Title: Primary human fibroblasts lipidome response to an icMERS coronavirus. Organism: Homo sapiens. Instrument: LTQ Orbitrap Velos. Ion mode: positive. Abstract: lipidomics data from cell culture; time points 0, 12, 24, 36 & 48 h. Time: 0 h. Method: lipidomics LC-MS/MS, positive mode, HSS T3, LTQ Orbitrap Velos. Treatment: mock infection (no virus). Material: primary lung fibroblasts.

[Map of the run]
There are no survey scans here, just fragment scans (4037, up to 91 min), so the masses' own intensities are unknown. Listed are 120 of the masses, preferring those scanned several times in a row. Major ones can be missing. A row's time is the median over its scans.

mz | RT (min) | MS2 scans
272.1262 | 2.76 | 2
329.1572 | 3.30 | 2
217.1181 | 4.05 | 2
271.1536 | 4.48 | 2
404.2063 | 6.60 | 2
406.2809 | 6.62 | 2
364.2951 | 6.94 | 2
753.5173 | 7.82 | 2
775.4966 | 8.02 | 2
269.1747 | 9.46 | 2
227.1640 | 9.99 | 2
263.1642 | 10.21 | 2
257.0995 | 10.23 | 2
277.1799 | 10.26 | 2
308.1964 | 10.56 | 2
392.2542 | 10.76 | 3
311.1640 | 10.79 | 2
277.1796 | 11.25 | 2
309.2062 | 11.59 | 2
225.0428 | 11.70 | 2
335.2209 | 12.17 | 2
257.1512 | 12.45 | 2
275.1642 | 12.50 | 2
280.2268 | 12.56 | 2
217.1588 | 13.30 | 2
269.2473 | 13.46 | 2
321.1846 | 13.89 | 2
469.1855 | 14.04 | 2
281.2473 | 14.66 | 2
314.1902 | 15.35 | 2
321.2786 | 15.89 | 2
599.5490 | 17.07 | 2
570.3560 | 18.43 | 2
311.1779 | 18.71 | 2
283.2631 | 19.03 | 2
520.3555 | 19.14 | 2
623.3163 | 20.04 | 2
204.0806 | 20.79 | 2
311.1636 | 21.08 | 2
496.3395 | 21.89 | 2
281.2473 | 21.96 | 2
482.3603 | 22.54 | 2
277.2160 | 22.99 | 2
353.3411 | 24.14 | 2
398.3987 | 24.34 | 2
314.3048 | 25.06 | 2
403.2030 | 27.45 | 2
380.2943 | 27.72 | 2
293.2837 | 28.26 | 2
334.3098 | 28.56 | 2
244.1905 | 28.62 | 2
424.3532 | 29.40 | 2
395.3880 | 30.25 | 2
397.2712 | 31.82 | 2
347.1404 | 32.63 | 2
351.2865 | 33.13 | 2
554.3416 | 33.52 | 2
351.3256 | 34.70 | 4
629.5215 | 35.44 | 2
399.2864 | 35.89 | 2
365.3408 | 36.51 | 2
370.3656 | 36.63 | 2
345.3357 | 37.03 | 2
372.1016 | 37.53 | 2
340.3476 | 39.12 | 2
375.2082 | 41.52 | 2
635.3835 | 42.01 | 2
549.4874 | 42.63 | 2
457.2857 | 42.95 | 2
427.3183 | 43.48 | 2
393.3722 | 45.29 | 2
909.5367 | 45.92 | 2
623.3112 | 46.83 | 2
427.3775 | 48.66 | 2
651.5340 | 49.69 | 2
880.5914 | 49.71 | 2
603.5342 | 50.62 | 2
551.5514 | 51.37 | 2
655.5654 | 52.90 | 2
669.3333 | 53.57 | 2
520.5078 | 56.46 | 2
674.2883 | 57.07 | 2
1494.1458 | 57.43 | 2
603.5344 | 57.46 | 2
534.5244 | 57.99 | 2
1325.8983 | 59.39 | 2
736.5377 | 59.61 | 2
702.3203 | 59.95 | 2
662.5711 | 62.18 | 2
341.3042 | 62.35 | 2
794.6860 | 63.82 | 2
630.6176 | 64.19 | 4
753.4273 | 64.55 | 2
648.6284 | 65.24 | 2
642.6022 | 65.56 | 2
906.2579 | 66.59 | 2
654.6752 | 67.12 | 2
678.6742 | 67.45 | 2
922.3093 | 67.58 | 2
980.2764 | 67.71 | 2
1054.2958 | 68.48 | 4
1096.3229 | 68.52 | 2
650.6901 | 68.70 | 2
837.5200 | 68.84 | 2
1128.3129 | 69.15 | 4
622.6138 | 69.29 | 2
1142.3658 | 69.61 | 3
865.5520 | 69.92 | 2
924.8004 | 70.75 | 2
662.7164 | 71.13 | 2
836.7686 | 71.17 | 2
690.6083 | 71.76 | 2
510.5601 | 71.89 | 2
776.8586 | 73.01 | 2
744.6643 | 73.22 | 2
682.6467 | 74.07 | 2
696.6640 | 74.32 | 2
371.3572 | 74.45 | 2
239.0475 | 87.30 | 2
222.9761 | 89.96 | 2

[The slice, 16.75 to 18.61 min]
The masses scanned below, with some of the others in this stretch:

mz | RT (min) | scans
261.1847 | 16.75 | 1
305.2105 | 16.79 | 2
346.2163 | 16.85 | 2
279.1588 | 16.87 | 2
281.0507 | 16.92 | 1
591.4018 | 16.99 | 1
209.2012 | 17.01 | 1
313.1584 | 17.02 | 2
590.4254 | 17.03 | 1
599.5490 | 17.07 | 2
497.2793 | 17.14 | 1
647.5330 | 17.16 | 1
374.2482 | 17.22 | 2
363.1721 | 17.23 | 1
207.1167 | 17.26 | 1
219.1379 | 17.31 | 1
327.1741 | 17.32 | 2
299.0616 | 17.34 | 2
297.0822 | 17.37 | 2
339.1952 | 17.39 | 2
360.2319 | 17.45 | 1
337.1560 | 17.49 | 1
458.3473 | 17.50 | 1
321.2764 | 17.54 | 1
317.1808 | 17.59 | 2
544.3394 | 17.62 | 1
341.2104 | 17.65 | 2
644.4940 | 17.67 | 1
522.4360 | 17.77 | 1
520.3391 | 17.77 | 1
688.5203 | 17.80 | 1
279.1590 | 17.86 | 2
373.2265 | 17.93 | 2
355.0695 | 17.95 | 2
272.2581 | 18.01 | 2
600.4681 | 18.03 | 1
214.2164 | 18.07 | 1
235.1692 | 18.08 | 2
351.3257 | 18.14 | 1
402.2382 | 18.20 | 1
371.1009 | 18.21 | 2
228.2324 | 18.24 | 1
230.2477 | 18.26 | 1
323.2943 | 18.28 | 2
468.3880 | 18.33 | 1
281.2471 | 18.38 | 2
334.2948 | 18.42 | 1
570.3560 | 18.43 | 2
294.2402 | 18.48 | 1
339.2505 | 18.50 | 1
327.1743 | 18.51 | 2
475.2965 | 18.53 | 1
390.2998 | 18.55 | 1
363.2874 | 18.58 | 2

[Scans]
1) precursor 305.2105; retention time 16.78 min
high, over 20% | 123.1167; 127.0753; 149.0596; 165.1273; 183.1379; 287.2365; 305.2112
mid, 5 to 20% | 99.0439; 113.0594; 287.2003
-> Ion formula C19H29O3+; adduct and structure open. Estimated probability 0.98.
Assigned peaks:
305.2112 precursor
287.2003 C19H27O2+ loss of H2O
183.1379 C11H19O2+
165.1273 C11H17O+
149.0596 C9H9O2+
127.0753 C7H11O2+
123.1167 C9H15+
113.0594 C6H9O2+
99.0439 C5H7O2+

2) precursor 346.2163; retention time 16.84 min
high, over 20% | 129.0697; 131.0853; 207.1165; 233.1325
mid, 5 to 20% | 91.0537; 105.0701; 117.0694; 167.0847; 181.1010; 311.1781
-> Tentative composition C24H28NO+. Estimated probability 0.82.
Assigned peaks:
311.1781 C24H23+ loss of H2O + NH3
233.1325 C18H17+
207.1165 C16H15+
181.1010 C14H13+
167.0847 C13H11+
131.0853 C10H11+
129.0697 C10H9+
117.0694 C9H9+
105.0701 C8H9+
91.0537 C7H7+

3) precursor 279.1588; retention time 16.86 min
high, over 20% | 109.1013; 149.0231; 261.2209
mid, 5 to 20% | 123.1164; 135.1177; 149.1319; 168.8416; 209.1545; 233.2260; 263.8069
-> C16H23O4+; most likely C16H22O4 as [M+H]+. No structure assigned. Estimated probability 0.86. Likely class: Benzene and substituted derivatives.
Structure candidates for C16H22O4 [M+H]+, most likely first:
0.15 Dibutyl phthalate, CCCCOC(=O)c1ccccc1C(=O)OCCCC
0.04 Diisobutyl phthalate, CC(C)COC(=O)c1ccccc1C(=O)OCC(C)C
0.04 Octyl hydrogen phthalate, CCCCCCCCOC(=O)c1ccccc1C(=O)O
0.77 something else
Assigned peaks:
149.1319 C11H17+
149.0231 C8H5O3+
123.1164 C9H15+
109.1013 C8H13+

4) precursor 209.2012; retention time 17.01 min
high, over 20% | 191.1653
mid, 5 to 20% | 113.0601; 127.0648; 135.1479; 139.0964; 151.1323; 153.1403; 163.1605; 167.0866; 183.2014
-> Not annotated.

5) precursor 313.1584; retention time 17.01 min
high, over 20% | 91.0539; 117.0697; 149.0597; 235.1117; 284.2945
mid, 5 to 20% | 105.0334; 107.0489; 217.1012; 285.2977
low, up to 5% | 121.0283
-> Tentative composition C23H21O+. The call may need more than this one scan. Estimated probability 0.73.
Structure candidates for C23H20O [M+H]+, most likely first:
0.11 1,3,5-triphenylpent-4-en-1-one, O=C(CC(C=Cc1ccccc1)c1ccccc1)c1ccccc1
0.89 something else
Assigned peaks:
235.1117 C17H15O+ loss of C6H6
217.1012 C17H13+ loss of C6H8O
117.0697 C9H9+
107.0489 C7H7O+
105.0334 C7H5O+
91.0539 C7H7+

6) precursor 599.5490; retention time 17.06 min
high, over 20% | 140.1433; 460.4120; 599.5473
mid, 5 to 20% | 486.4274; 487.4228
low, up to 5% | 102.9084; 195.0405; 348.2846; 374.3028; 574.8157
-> C35H67N8+; most likely C35H66N8 as [M+H]+. No structure assigned. Estimated probability 0.88.
Structure candidates for C35H66N8 [M+H]+, most likely first:
0.25 CC(C)(C)CC(C)(C)Nc1nc2nc(n1)N(C1CC(C)(C)NC(C)(C)C1)CCCCCCN2C1CC(C)(C)NC(C)(C)C1
0.06 Cc1nc(NC2CCCCC2)nc(N(CCCCCCN(C)C2CC(C)(C)NC(C)(C)C2)C2CC(C)(C)NC(C)(C)C2)n1
0.69 something else
Assigned peaks:
599.5473 precursor
487.4228 C27H51N8+
486.4274 C28H52N7+
460.4120 C26H50N7+
374.3028 C20H36N7+
140.1433 C9H18N+

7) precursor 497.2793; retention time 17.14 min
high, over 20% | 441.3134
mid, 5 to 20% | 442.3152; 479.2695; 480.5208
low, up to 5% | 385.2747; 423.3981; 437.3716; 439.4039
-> Ion formula C28H43NaO4P+; adduct and structure open. Another ion of the same compound would help confirm this. Much of the strong signal is not assigned to this ion.

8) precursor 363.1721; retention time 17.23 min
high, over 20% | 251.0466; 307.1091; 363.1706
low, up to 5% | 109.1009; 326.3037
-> C20H28O4P+; most likely C20H27O4P as [M+H]+. No structure assigned. Estimated probability 0.72. Likely class: Organic phosphoric acids and derivatives.
Structure candidates for C20H27O4P [M+H]+, most likely first:
0.28 bis(4-tert-butylphenyl) hydrogen phosphate, CC(C)(C)c1ccc(OP(=O)(O)Oc2ccc(C(C)(C)C)cc2)cc1
0.08 bis(2-tert-butylphenyl) hydrogen phosphate, CC(C)(C)c1ccccc1OP(=O)(O)Oc1ccccc1C(C)(C)C
0.64 something else
Assigned peaks:
363.1706 precursor
307.1091 C16H20O4P+ loss of C4H8
251.0466 C12H12O4P+

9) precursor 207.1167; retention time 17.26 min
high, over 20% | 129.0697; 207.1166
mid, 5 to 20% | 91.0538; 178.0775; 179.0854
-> Ion formula C16H15+; adduct and structure open. Estimated probability 1.00.
Assigned peaks:
207.1166 precursor
179.0854 C14H11+ loss of C2H4
129.0697 C10H9+ loss of C6H6
91.0538 C7H7+

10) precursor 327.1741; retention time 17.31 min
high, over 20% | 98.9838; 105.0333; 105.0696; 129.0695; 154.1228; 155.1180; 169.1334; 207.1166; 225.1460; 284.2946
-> Tentative composition C24H23O+.

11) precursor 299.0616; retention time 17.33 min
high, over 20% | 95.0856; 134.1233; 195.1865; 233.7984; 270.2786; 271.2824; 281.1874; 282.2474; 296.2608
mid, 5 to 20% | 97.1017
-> By mass alone: 97.1017 C7H13+, 95.0856 C7H11+.

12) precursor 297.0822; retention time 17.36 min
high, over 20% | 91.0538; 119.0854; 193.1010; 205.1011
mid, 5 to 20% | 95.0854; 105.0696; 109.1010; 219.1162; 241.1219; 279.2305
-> By mass alone: 95.0854 C7H11+, 91.0538 C7H7+. Often a marker: 91.0538 (benzyl or tropylium); isomers are possible.

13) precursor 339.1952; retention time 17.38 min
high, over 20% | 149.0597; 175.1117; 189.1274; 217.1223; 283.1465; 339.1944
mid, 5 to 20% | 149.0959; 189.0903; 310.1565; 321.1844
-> Ion formula C22H27O3+; adduct and structure open. Estimated probability 0.99.
Assigned peaks:
339.1944 precursor
321.1844 C22H25O2+ loss of H2O
310.1565 C20H22O3+•
217.1223 C14H17O2+
189.1274 C13H17O+
189.0903 C12H13O2+
175.1117 C12H15O+
149.0959 C10H13O+
149.0597 C9H9O2+

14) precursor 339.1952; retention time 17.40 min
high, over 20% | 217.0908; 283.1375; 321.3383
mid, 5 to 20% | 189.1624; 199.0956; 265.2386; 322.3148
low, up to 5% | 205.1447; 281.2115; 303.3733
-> Ion formula C22H27O3+; adduct and structure open. A better scan would help confirm this. Much of the strong signal is not assigned to this ion.

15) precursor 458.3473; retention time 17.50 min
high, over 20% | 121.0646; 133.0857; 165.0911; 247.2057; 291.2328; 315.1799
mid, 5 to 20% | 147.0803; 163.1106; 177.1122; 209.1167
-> C25H48NO6+; most likely C25H44O6 as [M+NH4]+. No structure assigned. Estimated probability 0.97. Likely class: Benzene and substituted derivatives.
Structure candidates for C25H44O6 [M+NH4]+, most likely first:
0.43 CCCCCCC(C)(C)c1ccc(OCCOCCOCCOCCOCCO)cc1
0.11 CCCCCCCCCc1ccc(OCCOCCOCCOCCOCCO)cc1
0.04 CCCCCC(C)(CC)c1ccc(OCCOCCOCCOCCOCCO)cc1
0.04 CCC(C)CCC(CC)c1ccc(OCCOCCOCCOCCOCCO)cc1
0.38 something else
Assigned peaks:
315.1799 C16H27O6+
247.2057 C17H27O+
209.1167 C12H17O3+
165.0911 C10H13O2+
163.1106 C11H15O+
147.0803 C10H11O+
121.0646 C8H9O+

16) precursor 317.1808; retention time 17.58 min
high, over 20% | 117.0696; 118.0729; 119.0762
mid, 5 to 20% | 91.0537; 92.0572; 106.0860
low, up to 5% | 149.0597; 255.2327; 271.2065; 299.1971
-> By mass alone: 117.0696 C9H9+, 106.0860 C4H12NO2+, 91.0537 C7H7+.

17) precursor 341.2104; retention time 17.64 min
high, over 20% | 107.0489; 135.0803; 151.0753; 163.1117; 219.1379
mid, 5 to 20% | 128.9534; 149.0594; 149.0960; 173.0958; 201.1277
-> C22H29O3+; most likely C22H28O3 as [M+H]+. No structure assigned. Estimated probability 0.85.
Assigned peaks:
219.1379 C14H19O2+
201.1277 C14H17O+
173.0958 C12H13O+
163.1117 C11H15O+
151.0753 C9H11O2+
149.0960 C10H13O+
149.0594 C9H9O2+
135.0803 C9H11O+
107.0489 C7H7O+

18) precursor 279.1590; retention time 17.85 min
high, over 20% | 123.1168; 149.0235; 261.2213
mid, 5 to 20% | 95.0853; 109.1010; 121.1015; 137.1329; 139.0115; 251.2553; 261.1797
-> C16H23O4+; most likely C16H22O4 as [M+H]+. No structure assigned. A better scan would help confirm this. Estimated probability 0.80.
Structure candidates for C16H22O4 [M+H]+, most likely first:
0.11 Dibutyl phthalate, CCCCOC(=O)c1ccccc1C(=O)OCCCC
0.03 Diisobutyl phthalate, CC(C)COC(=O)c1ccccc1C(=O)OCC(C)C
0.03 Octyl hydrogen phthalate, CCCCCCCCOC(=O)c1ccccc1C(=O)O
0.83 something else
Assigned peaks:
149.0235 C8H5O3+
137.1329 C10H17+
123.1168 C9H15+
121.1015 C9H13+
109.1010 C8H13+
95.0853 C7H11+

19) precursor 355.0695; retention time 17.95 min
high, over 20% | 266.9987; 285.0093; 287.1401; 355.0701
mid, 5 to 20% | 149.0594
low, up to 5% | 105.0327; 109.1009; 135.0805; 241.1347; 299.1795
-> Reads as siloxane background ion. Estimated probability 0.95.

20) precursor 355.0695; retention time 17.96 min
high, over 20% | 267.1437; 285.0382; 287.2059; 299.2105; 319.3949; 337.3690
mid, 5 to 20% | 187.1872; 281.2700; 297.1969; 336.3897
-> Reads as siloxane background ion. A better scan would help confirm this. Estimated probability 0.93.

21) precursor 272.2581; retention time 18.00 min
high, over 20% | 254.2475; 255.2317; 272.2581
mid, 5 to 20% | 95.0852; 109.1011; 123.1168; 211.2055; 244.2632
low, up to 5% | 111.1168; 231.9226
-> C16H34NO2+; most likely C16H33NO2 as [M+H]+. No structure assigned. Estimated probability 0.95.
Assigned peaks:
272.2581 precursor
255.2317 C16H31O2+ loss of NH3
254.2475 C16H32NO+ loss of H2O
244.2632 C15H34NO+ loss of CO
211.2055 C14H27O+ loss of C2H7NO
123.1168 C9H15+
109.1011 C8H13+
95.0852 C7H11+

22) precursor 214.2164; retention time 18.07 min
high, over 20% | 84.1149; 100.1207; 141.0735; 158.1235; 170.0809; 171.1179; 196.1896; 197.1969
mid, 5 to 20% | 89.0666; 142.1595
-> By mass alone: 142.1595 C9H20N+.

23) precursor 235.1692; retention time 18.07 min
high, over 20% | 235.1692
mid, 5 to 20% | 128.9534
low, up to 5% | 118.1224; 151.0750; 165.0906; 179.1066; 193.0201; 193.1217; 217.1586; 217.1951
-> C15H23O2+; most likely C15H22O2 as [M+H]+. No structure assigned.

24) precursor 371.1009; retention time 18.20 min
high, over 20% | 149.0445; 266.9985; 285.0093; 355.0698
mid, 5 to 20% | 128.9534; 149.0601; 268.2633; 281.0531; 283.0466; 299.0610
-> Reads as siloxane background ion. Estimated probability 0.95.

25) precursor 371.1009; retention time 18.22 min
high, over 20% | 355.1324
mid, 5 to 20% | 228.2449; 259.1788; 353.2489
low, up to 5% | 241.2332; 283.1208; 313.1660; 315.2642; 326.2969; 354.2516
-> Reads as siloxane background ion. A better scan would help confirm this. Estimated probability 0.93.

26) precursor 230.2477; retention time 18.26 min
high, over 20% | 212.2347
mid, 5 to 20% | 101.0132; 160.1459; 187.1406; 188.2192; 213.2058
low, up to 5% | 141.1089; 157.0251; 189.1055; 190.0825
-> Tentative composition C14H32NO+.

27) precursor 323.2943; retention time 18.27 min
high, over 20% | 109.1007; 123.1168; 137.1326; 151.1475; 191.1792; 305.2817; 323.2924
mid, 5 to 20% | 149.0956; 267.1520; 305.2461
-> Ion formula C21H39O2+; adduct and structure open. Estimated probability 0.99.
Assigned peaks:
323.2924 precursor
191.1792 C14H23+
151.1475 C11H19+
149.0956 C10H13O+
137.1326 C10H17+
123.1168 C9H15+
109.1007 C8H13+

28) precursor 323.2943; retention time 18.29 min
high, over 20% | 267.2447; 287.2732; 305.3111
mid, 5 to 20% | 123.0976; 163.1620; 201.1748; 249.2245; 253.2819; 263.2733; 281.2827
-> Tentative composition C21H39O2+. A better scan would help confirm this. Much of the strong signal is not assigned to this ion.

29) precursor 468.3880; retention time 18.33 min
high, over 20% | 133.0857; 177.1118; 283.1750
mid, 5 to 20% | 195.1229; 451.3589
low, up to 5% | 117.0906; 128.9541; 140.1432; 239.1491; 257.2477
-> C24H54NO7+; most likely C24H50O7 as [M+NH4]+. No structure assigned. Estimated probability 0.93. Likely class: Organooxygen compounds.
Assigned peaks:
283.1750 C12H27O7+
257.2477 C16H33O2+
195.1229 C8H19O5+
117.0906 C6H13O2+

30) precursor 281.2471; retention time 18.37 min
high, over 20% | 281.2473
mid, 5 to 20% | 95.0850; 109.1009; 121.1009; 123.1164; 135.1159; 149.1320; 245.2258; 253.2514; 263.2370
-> Ion formula C18H33O2+; adduct and structure open. Estimated probability 1.00.
Assigned peaks:
281.2473 precursor
263.2370 C18H31O+ loss of H2O
253.2514 C17H33O+ loss of CO
245.2258 C18H29+ loss of 2 H2O
149.1320 C11H17+
135.1159 C10H15+
123.1164 C9H15+
121.1009 C9H13+
109.1009 C8H13+
95.0850 C7H11+

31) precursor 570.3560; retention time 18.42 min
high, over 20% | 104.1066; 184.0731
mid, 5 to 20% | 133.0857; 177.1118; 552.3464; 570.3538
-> Fragments are those of a lysophosphatidylcholine. Mass fits LPC 22:5, C30H52NO7P, as [M+H]+.
Assigned peaks:
570.3538 precursor
552.3464 C30H51NO6P+ loss of H2O
184.0731 C5H15NO4P+
104.1066 C5H14NO+

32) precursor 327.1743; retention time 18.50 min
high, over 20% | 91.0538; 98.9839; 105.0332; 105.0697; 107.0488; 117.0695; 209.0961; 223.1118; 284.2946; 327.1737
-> By mass alone: 117.0695 C9H9+, 107.0488 C7H7O+, 105.0697 C8H9+, 91.0538 C7H7+. Often a marker: 91.0538 (benzyl or tropylium); isomers are possible.

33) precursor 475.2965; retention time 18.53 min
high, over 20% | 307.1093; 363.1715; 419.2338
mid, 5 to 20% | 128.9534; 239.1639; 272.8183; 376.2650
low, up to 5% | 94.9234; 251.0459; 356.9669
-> C28H44O4P+; most likely C28H43O4P as [M+H]+. No structure assigned. Estimated probability 0.96.
Structure candidates for C28H43O4P [M+H]+, most likely first:
0.34 bis(2,4-ditert-butylphenyl) hydrogen phosphate, CC(C)(C)c1ccc(OP(=O)(O)Oc2ccc(C(C)(C)C)cc2C(C)(C)C)c(C(C)(C)C)c1
0.66 something else
Assigned peaks:
419.2338 C24H36O4P+ loss of C4H8
363.1715 C20H28O4P+
307.1093 C16H20O4P+
251.0459 C12H12O4P+

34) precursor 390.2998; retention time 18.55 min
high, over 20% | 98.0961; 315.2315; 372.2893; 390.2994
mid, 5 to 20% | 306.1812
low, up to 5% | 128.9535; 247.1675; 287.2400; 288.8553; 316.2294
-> Precursor loses H2O to 372.2893. Ranked ion formulas (unconfirmed): C24H40NO3+ 0.92. Top candidate: [M+H]+ of C24H39NO3. Assuming C24H40NO3+: fragments: 372.2893 C24H38NO2+, 315.2315 C21H31O2+, 98.0961 C6H12N+.

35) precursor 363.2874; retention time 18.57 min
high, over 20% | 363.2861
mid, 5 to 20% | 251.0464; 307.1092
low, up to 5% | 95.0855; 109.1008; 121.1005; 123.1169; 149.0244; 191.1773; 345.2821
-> By mass alone: 123.1169 C9H15+, 121.1005 C9H13+, 109.1008 C8H13+, 95.0855 C7H11+.

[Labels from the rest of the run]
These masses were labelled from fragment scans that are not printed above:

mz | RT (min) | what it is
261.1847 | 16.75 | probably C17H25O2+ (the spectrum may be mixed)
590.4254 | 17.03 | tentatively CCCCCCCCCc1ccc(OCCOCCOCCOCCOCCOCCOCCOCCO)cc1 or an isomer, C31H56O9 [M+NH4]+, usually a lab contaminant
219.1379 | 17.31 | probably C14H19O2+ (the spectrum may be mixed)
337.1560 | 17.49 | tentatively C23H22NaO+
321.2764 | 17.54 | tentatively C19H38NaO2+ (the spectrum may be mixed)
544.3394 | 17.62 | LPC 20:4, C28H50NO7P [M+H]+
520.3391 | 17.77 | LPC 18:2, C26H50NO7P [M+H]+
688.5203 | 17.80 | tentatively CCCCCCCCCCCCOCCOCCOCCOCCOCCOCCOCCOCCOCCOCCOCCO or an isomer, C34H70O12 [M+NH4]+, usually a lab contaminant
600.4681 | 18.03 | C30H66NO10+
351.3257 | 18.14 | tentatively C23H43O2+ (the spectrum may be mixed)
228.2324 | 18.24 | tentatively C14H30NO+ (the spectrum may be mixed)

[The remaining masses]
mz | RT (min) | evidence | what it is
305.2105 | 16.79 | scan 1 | C19H29O3+
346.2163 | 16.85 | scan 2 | tentatively C24H28NO+
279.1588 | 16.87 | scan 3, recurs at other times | probably C16H22O4 [M+H]+ (perhaps background, or a peak's tail)
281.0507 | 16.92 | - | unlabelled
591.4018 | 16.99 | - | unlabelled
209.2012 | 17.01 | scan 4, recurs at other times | unlabelled (perhaps background, or a peak's tail)
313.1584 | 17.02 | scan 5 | tentatively C23H21O+
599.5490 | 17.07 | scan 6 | probably C35H66N8 [M+H]+
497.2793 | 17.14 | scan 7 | probably C28H43NaO4P+ (the spectrum may be mixed)
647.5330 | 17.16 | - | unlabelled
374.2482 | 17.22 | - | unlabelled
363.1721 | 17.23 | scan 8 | probably C20H27O4P [M+H]+
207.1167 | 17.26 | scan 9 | C16H15+
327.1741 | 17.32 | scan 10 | tentatively C24H23O+
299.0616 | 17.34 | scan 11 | unlabelled
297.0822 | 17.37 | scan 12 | unlabelled
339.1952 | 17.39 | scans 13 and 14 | C22H27O3+
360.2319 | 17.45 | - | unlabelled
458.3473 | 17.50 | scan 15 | probably C25H44O6 [M+NH4]+
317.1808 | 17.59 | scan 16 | unlabelled
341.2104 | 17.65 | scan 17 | probably C22H28O3 [M+H]+
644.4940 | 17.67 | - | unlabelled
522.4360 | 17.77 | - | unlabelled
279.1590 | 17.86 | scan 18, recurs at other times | probably C16H22O4 [M+H]+ (perhaps background, or a peak's tail)
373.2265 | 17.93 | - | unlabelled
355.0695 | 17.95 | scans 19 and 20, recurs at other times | probably a siloxane background ion (perhaps background, or a peak's tail)
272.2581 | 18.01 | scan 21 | probably C16H33NO2 [M+H]+
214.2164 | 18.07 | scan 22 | unlabelled
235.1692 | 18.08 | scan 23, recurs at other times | probably C15H22O2 [M+H]+ (perhaps background, or a peak's tail)
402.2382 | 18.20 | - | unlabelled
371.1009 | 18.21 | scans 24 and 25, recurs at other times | probably a siloxane background ion (perhaps background, or a peak's tail)
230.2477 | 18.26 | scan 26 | tentatively C14H32NO+
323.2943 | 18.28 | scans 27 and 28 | C21H39O2+
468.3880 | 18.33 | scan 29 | probably C24H50O7 [M+NH4]+
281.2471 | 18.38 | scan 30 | C18H33O2+
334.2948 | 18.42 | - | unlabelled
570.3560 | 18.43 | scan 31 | LPC 22:5, C30H52NO7P [M+H]+
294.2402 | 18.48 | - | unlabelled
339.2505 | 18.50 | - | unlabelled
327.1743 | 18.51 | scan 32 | unlabelled
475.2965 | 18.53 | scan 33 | probably C28H43O4P [M+H]+
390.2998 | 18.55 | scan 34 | unlabelled
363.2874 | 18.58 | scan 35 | unlabelled